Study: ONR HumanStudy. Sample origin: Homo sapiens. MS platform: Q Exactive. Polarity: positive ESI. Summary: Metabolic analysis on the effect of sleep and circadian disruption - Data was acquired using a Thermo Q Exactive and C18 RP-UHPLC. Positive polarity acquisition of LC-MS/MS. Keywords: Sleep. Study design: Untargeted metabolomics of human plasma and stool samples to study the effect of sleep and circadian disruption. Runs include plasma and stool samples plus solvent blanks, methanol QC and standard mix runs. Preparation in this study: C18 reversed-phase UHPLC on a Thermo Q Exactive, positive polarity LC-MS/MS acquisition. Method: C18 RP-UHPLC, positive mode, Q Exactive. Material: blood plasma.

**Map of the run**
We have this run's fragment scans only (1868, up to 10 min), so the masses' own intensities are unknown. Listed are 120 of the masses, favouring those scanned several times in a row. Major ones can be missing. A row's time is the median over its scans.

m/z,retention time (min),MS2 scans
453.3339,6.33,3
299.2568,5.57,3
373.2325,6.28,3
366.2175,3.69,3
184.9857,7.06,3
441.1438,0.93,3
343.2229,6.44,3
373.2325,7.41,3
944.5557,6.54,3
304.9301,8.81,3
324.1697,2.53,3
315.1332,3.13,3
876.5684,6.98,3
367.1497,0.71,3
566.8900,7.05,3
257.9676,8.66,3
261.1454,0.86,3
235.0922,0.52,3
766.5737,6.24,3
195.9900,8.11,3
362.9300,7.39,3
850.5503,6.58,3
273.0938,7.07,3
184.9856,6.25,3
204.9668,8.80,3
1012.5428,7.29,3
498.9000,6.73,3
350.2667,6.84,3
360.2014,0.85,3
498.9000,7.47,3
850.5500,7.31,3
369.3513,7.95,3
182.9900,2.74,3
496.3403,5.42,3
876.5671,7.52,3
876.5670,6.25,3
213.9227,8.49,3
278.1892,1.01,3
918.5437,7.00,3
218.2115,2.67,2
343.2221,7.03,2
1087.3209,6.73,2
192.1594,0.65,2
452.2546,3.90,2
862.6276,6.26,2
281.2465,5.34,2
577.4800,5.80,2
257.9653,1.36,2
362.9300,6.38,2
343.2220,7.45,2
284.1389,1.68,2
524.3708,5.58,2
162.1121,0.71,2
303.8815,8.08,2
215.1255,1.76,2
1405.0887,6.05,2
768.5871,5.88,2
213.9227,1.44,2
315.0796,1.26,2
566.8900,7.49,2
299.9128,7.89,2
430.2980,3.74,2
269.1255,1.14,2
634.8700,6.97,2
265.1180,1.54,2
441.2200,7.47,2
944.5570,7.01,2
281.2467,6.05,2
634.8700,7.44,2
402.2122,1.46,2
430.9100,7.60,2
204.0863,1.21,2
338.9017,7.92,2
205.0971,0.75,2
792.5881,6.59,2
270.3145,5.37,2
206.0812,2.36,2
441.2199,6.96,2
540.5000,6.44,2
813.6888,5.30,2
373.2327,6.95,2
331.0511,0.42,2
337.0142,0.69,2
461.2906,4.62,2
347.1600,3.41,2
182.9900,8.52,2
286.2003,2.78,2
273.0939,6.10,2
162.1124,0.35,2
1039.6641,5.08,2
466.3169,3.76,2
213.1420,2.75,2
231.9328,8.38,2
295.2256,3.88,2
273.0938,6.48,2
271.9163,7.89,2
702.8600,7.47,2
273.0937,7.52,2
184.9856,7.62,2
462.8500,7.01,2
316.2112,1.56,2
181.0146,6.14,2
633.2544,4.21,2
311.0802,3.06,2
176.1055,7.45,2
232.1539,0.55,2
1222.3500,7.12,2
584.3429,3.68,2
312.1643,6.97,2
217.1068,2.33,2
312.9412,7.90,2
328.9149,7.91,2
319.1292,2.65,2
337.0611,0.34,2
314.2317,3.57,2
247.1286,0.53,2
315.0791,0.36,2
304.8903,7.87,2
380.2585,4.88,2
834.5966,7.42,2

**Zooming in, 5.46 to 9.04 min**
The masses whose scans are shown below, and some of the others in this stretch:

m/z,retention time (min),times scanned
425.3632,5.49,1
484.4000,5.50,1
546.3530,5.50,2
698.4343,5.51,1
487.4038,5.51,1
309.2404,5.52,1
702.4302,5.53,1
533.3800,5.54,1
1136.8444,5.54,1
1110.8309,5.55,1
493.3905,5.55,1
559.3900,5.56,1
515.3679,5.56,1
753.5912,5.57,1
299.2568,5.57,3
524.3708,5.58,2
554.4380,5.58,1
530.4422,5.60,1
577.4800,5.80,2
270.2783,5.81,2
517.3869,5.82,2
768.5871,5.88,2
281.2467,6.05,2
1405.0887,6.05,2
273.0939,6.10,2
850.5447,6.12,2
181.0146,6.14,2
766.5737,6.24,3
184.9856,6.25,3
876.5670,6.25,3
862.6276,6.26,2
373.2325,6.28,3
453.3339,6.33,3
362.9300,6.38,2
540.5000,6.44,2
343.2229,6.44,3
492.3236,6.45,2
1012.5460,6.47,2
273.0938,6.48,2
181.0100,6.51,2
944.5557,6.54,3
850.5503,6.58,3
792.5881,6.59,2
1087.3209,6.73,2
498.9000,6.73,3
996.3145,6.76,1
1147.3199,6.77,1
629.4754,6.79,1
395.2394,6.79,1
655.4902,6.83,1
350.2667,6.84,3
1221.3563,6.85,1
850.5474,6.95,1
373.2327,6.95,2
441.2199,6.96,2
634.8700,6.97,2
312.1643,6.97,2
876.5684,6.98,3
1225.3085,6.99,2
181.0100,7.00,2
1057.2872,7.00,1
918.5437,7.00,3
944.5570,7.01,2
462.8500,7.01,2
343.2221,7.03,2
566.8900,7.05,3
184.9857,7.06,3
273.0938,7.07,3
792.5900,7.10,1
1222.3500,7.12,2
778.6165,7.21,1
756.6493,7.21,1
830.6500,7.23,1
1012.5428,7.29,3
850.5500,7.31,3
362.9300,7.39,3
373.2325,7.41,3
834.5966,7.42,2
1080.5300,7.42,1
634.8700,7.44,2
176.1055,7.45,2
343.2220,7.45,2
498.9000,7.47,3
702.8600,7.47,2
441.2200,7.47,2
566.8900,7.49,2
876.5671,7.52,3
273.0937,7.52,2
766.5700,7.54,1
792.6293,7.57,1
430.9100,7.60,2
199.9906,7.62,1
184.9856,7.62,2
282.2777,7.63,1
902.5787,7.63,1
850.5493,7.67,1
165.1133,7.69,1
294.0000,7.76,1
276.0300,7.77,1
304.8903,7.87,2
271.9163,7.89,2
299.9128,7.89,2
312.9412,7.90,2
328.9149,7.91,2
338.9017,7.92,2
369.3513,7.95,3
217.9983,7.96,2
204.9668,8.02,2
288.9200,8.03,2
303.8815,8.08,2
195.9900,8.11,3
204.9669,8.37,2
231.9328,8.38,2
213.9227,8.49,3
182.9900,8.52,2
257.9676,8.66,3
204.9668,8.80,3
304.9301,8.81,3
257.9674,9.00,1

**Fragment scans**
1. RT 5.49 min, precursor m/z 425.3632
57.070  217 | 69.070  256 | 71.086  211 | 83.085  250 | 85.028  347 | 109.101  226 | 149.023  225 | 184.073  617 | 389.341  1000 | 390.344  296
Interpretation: Precursor loses 2 H2O to 389.341. Low-mass fragments fit 109.101 C8H13+, 85.028 C4H5O2+, 83.085 C6H11+, 71.086 C5H11+, 69.070 C5H9+, 57.070 C4H9+.

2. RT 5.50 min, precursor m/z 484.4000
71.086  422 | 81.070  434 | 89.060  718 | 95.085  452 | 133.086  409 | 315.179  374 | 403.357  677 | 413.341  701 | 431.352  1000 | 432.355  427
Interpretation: Ion formula probably C28H54NO5+.
Peak formulas, by exact mass:
  71.086 = C5H11+
  81.070 = C6H9+
  95.085 = C7H11+
  403.357 = C27H47O2+
  413.341 = C28H45O2+
  431.352 = C28H47O3+ loss of 2 H2O + NH3

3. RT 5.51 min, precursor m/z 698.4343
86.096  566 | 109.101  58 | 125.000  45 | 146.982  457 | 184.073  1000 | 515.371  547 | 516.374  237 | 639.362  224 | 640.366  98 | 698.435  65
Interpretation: Ion formula probably C35H66NNaO9P+. Class: Glycerophospholipids. A better scan would help confirm this.
Peak formulas, by exact mass:
  86.096 = C5H12N+
  109.101 = C8H13+
  146.982 = C2H5NaO4P+
  639.362 = C32H57NaO9P+ loss of C3H9N
  698.435 = C35H66NNaO9P+ precursor

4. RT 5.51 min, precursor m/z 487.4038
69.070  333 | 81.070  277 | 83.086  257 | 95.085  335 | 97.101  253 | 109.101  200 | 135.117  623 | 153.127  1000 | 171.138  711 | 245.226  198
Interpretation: Low-mass fragments fit 135.117 C10H15+, 109.101 C8H13+, 97.101 C7H13+, 95.085 C7H11+, 83.086 C6H11+, 81.070 C6H9+, 69.070 C5H9+.

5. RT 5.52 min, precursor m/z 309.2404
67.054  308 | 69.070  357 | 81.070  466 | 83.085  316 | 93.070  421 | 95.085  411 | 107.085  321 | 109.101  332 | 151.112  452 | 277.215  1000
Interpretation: Probably FA 18:3;O methyl ester, C19H32O3, as [M+H]+.
Peak formulas, by exact mass:
  67.054 = C5H7+
  69.070 = C5H9+
  81.070 = C6H9+
  83.085 = C6H11+
  93.070 = C7H9+
  95.085 = C7H11+
  107.085 = C8H11+
  109.101 = C8H13+
  151.112 = C10H15O+ loss of C9H18O2
  277.215 = C18H29O2+ loss of CH4O

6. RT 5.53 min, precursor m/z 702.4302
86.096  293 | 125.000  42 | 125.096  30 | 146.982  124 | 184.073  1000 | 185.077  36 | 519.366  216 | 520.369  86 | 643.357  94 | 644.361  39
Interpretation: Ion formula C34H66NNaO10P+; adduct and structure open. Class: Glycerophospholipids. A better scan would help confirm this.
Peak formulas, by exact mass:
  86.096 = C5H12N+
  146.982 = C2H5NaO4P+
  643.357 = C31H57NaO10P+ loss of C3H9N

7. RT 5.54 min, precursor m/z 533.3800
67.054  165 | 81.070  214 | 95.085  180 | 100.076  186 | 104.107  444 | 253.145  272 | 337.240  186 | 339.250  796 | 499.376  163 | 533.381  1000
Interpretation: Low-mass fragments fit 104.107 C5H14NO+, 95.085 C7H11+, 81.070 C6H9+, 67.054 C5H7+. Possible markers: 104.107 (choline). Candidate ion formulas, none certain: C27H53N2O8+, score 0.11.

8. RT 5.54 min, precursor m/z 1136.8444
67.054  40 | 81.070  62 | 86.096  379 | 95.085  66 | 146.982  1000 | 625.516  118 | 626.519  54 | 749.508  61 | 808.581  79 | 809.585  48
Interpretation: Low-mass fragments fit 95.085 C7H11+, 86.096 C5H12N+, 81.070 C6H9+.

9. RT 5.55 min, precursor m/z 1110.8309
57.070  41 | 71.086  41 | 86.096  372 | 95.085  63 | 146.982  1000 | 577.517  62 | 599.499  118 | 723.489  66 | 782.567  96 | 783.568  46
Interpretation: Low-mass fragments fit 95.085 C7H11+, 86.096 C5H12N+.

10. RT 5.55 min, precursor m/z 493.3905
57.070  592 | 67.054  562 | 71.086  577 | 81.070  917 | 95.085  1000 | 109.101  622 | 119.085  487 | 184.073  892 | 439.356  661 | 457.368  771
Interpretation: Precursor loses 2 H2O to 457.368. Low-mass fragments fit 119.085 C9H11+, 109.101 C8H13+, 95.085 C7H11+, 81.070 C6H9+, 71.086 C5H11+, 67.054 C5H7+, 57.070 C4H9+.

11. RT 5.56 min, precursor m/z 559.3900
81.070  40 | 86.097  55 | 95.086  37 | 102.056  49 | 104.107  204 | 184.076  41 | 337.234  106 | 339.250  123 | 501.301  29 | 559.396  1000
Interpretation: Low-mass fragments fit 104.107 C5H14NO+, 102.056 C4H8NO2+, 95.086 C7H11+, 86.097 C5H12N+, 81.070 C6H9+. Possible markers: 104.107 (choline).

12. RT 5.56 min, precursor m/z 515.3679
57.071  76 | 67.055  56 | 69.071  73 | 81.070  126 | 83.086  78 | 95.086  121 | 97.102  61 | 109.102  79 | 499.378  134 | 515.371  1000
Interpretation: Low-mass fragments fit 97.102 C7H13+, 95.086 C7H11+, 83.086 C6H11+, 81.070 C6H9+, 69.071 C5H9+, 67.055 C5H7+, 57.071 C4H9+.

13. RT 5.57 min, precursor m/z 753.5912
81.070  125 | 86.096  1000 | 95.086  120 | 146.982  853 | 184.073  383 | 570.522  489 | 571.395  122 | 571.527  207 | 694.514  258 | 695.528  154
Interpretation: Probably SM 36:1;O2, C41H83N2O6P, as [M+Na]+.
Peak formulas, by exact mass:
  81.070 = C6H9+
  86.096 = C5H12N+
  95.086 = C7H11+
  146.982 = C2H5NaO4P+
  694.514 = C38H74NNaO6P+ loss of C3H9N

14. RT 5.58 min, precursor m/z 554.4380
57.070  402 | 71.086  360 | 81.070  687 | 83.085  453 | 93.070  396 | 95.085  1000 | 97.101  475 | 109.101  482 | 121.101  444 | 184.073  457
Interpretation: Low-mass fragments fit 121.101 C9H13+, 109.101 C8H13+, 97.101 C7H13+, 95.085 C7H11+, 93.070 C7H9+, 83.085 C6H11+, 81.070 C6H9+, 71.086 C5H11+, 57.070 C4H9+.

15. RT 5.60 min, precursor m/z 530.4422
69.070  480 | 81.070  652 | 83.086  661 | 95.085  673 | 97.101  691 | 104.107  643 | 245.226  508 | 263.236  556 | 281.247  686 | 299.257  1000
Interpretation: Candidate ion formulas, none certain: C30H60NO6+, score 0.78. Under C30H60NO6+: fragments: 299.257 C18H35O3+, 281.247 C18H33O2+, 263.236 C18H31O+, 245.226 C18H29+, 97.101 C7H13+, 95.085 C7H11+, 83.086 C6H11+, 81.070 C6H9+, 69.070 C5H9+.

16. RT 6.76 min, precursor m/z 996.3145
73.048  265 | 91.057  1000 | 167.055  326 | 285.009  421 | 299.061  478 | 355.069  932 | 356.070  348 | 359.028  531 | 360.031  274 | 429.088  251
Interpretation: Reads as siloxane background ion.

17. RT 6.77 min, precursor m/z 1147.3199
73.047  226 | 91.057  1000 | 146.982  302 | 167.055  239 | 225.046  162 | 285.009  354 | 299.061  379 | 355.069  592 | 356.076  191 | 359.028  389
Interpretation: Reads as siloxane background ion.

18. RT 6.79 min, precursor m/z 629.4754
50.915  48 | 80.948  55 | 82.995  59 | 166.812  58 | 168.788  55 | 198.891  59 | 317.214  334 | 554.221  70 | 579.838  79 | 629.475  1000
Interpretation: Ion formula probably C37H66NaO6+. A better scan would help confirm this.

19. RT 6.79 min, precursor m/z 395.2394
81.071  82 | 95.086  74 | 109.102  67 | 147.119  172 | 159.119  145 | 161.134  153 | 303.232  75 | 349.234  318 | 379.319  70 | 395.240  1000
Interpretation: Ion formula probably C20H36NaO6+.

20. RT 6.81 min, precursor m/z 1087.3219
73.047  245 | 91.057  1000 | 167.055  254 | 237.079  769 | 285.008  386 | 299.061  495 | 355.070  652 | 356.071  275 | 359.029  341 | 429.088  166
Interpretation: Reads as siloxane background ion.

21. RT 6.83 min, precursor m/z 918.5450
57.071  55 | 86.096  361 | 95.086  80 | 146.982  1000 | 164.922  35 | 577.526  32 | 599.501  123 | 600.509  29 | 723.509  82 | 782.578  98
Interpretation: Low-mass fragments fit 95.086 C7H11+, 86.096 C5H12N+, 57.071 C4H9+. Possible markers: 86.096 (leucine or isoleucine immonium).

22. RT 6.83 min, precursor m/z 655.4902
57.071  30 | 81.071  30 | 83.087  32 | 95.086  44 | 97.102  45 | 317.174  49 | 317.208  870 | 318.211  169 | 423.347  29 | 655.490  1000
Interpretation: Ion formula probably C39H68NaO6+.
Peak formulas, by exact mass:
  95.086 = C7H11+
  97.102 = C7H13+
  317.208 = C18H30NaO3+
  655.490 = C39H68NaO6+ precursor

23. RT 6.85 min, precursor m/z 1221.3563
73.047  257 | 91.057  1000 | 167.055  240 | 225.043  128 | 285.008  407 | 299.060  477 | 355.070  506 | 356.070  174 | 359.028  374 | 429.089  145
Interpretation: Reads as siloxane background ion.

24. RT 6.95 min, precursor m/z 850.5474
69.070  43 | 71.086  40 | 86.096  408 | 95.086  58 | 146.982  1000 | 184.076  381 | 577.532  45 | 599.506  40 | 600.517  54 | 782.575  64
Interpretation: Low-mass fragments fit 95.086 C7H11+, 86.096 C5H12N+.

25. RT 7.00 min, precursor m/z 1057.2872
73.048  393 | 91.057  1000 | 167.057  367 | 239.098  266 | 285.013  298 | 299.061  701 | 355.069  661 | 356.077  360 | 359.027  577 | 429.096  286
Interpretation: Reads as siloxane background ion.

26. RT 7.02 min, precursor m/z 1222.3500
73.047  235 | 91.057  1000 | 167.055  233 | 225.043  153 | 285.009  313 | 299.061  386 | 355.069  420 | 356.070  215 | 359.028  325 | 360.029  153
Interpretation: Reads as siloxane background ion.

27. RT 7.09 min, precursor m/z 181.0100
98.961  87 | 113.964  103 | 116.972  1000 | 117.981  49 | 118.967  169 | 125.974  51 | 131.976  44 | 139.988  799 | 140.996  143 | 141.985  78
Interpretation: Reads as inorganic or metal-containing ion. A better scan would help confirm this.

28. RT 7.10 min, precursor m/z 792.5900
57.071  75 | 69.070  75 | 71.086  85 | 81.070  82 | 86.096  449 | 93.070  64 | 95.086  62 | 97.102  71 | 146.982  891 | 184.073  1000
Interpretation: Probably PC O-38:6, C46H82NO7P, as [M+H]+.
Peak formulas, by exact mass:
  57.071 = C4H9+
  69.070 = C5H9+
  71.086 = C5H11+
  81.070 = C6H9+
  86.096 = C5H12N+
  93.070 = C7H9+
  95.086 = C7H11+
  97.102 = C7H13+
  184.073 = C5H15NO4P+

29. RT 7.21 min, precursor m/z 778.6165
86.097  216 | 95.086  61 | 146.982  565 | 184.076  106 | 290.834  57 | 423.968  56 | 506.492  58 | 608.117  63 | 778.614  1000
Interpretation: Ion formula C44H85NNaO8+; adduct and structure open. This ion alone may not settle the call.

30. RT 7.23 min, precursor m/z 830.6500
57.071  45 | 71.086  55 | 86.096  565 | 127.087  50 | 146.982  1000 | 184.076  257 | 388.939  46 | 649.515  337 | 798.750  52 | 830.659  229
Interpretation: Ion formula C48H89NNaO8+; adduct and structure open. This ion alone may not settle the call. Much of the strong signal is not assigned to this ion.

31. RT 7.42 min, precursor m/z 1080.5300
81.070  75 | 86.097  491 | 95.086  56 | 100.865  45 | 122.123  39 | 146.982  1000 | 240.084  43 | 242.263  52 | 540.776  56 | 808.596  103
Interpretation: Low-mass fragments fit 95.086 C7H11+, 86.097 C5H12N+, 81.070 C6H9+. Possible markers: 86.097 (leucine or isoleucine immonium).

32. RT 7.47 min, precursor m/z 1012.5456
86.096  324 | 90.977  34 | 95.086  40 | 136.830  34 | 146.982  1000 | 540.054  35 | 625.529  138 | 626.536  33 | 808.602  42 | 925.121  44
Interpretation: Reads as siloxane background ion. A better scan would help confirm this.

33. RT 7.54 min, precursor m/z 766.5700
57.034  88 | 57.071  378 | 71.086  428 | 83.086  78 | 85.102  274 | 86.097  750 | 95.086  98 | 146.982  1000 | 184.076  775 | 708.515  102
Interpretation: Ion formula probably C44H81NO7P+. Class: Glycerophospholipids.
Peak formulas, by exact mass:
  57.034 = C3H5O+
  57.071 = C4H9+
  71.086 = C5H11+
  83.086 = C6H11+
  85.102 = C6H13+
  86.097 = C5H12N+
  95.086 = C7H11+
  184.076 = C12H10NO+

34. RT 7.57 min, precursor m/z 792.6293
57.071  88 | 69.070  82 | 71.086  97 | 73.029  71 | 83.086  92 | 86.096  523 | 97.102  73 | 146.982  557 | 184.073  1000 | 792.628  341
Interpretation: Low-mass fragments fit 86.096 C5H12N+, 83.086 C6H11+, 73.029 C3H5O2+, 71.086 C5H11+, 69.070 C5H9+, 57.071 C4H9+.

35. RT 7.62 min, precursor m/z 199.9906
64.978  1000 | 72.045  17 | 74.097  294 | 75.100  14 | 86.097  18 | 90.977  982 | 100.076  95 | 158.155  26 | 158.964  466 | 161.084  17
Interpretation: Reads as inorganic or metal-containing ion.

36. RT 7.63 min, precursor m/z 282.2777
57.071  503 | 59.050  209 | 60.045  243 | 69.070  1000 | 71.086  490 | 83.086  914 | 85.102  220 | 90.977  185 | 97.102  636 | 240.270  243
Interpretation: Low-mass fragments fit 83.086 C6H11+, 71.086 C5H11+, 69.070 C5H9+, 60.045 C2H6NO+, 59.050 C3H7O+, 57.071 C4H9+. Candidate ion formulas, none certain: C18H36NO+, score 0.45.

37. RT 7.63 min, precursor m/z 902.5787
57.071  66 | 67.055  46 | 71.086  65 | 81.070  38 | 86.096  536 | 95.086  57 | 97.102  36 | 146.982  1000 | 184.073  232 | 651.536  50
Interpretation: Low-mass fragments fit 95.086 C7H11+, 86.096 C5H12N+, 71.086 C5H11+, 57.071 C4H9+.

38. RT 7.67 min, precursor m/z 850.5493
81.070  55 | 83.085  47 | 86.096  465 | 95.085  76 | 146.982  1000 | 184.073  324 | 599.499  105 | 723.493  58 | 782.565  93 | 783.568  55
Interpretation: Low-mass fragments fit 95.085 C7H11+, 86.096 C5H12N+, 81.070 C6H9+.

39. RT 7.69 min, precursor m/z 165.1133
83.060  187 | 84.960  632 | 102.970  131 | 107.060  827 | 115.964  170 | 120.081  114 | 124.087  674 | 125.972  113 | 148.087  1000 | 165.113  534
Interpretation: Ion formula probably C8H13N4+.
Peak formulas, by exact mass:
  83.060 = C4H7N2+ loss of C4H6N2
  107.060 = C6H7N2+ loss of C2H6N2
  124.087 = C6H10N3+ loss of C2H3N
  148.087 = C8H10N3+ loss of NH3
  165.113 = C8H13N4+ precursor

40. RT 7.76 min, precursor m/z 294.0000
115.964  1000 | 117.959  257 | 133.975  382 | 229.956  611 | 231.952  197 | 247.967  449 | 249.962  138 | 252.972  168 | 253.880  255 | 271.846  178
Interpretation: Reads as inorganic or metal-containing ion.

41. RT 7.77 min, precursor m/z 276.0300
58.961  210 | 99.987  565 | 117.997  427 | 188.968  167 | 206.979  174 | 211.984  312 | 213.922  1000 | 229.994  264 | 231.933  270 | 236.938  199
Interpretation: Reads as inorganic or metal-containing ion.

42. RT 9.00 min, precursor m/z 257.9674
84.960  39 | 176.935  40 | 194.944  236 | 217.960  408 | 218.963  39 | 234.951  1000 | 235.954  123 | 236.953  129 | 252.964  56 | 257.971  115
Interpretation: Reads as inorganic or metal-containing ion.

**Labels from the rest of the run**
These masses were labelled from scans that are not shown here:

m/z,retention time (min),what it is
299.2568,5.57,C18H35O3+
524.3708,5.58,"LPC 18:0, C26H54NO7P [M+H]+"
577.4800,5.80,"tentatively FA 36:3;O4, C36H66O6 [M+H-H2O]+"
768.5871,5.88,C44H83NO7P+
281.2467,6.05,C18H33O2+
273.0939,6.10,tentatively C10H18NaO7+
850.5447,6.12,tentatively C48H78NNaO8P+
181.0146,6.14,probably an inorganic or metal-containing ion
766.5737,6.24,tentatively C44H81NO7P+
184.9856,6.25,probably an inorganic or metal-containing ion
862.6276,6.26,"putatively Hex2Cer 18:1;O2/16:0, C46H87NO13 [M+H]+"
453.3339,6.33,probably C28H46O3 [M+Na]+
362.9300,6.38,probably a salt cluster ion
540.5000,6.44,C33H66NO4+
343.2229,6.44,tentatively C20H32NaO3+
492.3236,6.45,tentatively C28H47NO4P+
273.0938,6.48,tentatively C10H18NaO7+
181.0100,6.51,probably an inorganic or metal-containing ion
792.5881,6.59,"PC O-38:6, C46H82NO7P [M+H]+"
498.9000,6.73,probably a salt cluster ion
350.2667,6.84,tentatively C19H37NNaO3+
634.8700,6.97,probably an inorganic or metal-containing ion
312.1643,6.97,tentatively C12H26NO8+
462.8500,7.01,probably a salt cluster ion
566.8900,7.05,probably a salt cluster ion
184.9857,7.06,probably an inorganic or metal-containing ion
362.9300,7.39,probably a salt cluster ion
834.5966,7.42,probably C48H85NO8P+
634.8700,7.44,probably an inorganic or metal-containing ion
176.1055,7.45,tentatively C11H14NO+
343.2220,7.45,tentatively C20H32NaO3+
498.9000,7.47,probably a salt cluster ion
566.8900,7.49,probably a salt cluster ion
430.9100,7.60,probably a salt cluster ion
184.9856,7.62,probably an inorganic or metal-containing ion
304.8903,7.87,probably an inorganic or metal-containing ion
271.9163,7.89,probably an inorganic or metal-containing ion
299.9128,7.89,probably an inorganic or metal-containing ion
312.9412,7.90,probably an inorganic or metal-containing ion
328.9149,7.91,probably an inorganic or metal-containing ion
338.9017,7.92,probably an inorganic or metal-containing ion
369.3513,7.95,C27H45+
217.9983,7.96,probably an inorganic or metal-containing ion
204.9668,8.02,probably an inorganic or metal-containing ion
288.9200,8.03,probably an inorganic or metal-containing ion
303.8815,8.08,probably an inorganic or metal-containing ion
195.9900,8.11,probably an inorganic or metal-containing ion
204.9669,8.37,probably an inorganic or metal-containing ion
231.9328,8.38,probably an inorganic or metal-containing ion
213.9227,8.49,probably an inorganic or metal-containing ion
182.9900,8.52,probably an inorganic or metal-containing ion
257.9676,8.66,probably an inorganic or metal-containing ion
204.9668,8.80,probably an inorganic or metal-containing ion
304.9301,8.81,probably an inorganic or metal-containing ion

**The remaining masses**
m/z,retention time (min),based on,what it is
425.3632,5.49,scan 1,unknown
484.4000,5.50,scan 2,tentatively C28H54NO5+
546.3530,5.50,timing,probably [M+Na]+ of the molecule that gives 524.3708 (LPC 18:0)
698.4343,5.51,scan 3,tentatively C35H66NNaO9P+
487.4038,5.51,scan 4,unknown
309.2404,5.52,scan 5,"likely FA 18:3;O methyl ester, C19H32O3 [M+H]+"
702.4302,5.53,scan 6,probably C34H66NNaO10P+
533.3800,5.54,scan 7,unknown
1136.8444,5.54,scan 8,unknown
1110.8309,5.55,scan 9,unknown
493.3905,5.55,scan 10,unknown
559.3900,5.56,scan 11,unknown
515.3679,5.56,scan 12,unknown
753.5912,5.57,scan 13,"likely SM 36:1;O2, C41H83N2O6P [M+Na]+"
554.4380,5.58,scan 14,unknown
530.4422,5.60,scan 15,unknown
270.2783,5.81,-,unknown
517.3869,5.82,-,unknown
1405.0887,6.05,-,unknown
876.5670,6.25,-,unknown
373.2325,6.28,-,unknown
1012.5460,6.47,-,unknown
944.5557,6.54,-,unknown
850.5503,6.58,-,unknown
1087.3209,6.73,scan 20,probably a siloxane background ion
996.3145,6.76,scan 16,probably a siloxane background ion
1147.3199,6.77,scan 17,probably a siloxane background ion
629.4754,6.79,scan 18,tentatively C37H66NaO6+
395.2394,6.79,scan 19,tentatively C20H36NaO6+
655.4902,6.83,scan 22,tentatively C39H68NaO6+
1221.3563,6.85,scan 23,probably a siloxane background ion
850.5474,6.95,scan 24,unknown
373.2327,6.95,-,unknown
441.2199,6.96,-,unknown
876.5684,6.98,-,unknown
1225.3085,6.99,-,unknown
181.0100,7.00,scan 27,probably an inorganic or metal-containing ion
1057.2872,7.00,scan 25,probably a siloxane background ion
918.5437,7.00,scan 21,unknown
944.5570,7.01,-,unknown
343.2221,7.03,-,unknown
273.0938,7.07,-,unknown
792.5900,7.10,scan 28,"likely PC O-38:6, C46H82NO7P [M+H]+"
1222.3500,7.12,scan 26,probably a siloxane background ion
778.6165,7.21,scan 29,probably C44H85NNaO8+
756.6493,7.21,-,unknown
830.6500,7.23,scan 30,probably C48H89NNaO8+ (the spectrum may be mixed)
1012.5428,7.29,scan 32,probably a siloxane background ion
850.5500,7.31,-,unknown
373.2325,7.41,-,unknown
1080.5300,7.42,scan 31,unknown
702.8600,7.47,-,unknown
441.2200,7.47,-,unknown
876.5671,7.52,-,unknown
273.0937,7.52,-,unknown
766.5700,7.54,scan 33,tentatively C44H81NO7P+
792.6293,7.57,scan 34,unknown
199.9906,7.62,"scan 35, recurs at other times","probably an inorganic or metal-containing ion (perhaps background, or a peak's tail)"
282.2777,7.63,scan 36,unknown
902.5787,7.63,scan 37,unknown
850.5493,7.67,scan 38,unknown
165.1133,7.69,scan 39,tentatively C8H13N4+
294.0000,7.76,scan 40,probably an inorganic or metal-containing ion
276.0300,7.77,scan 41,probably an inorganic or metal-containing ion
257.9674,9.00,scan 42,probably an inorganic or metal-containing ion

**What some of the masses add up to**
- At 5.58 min, 2 masses probably come from one molecule, LPC 18:0 (C26H54NO7P): 524.3708 [M+H]+ and 546.3530 [M+Na]+.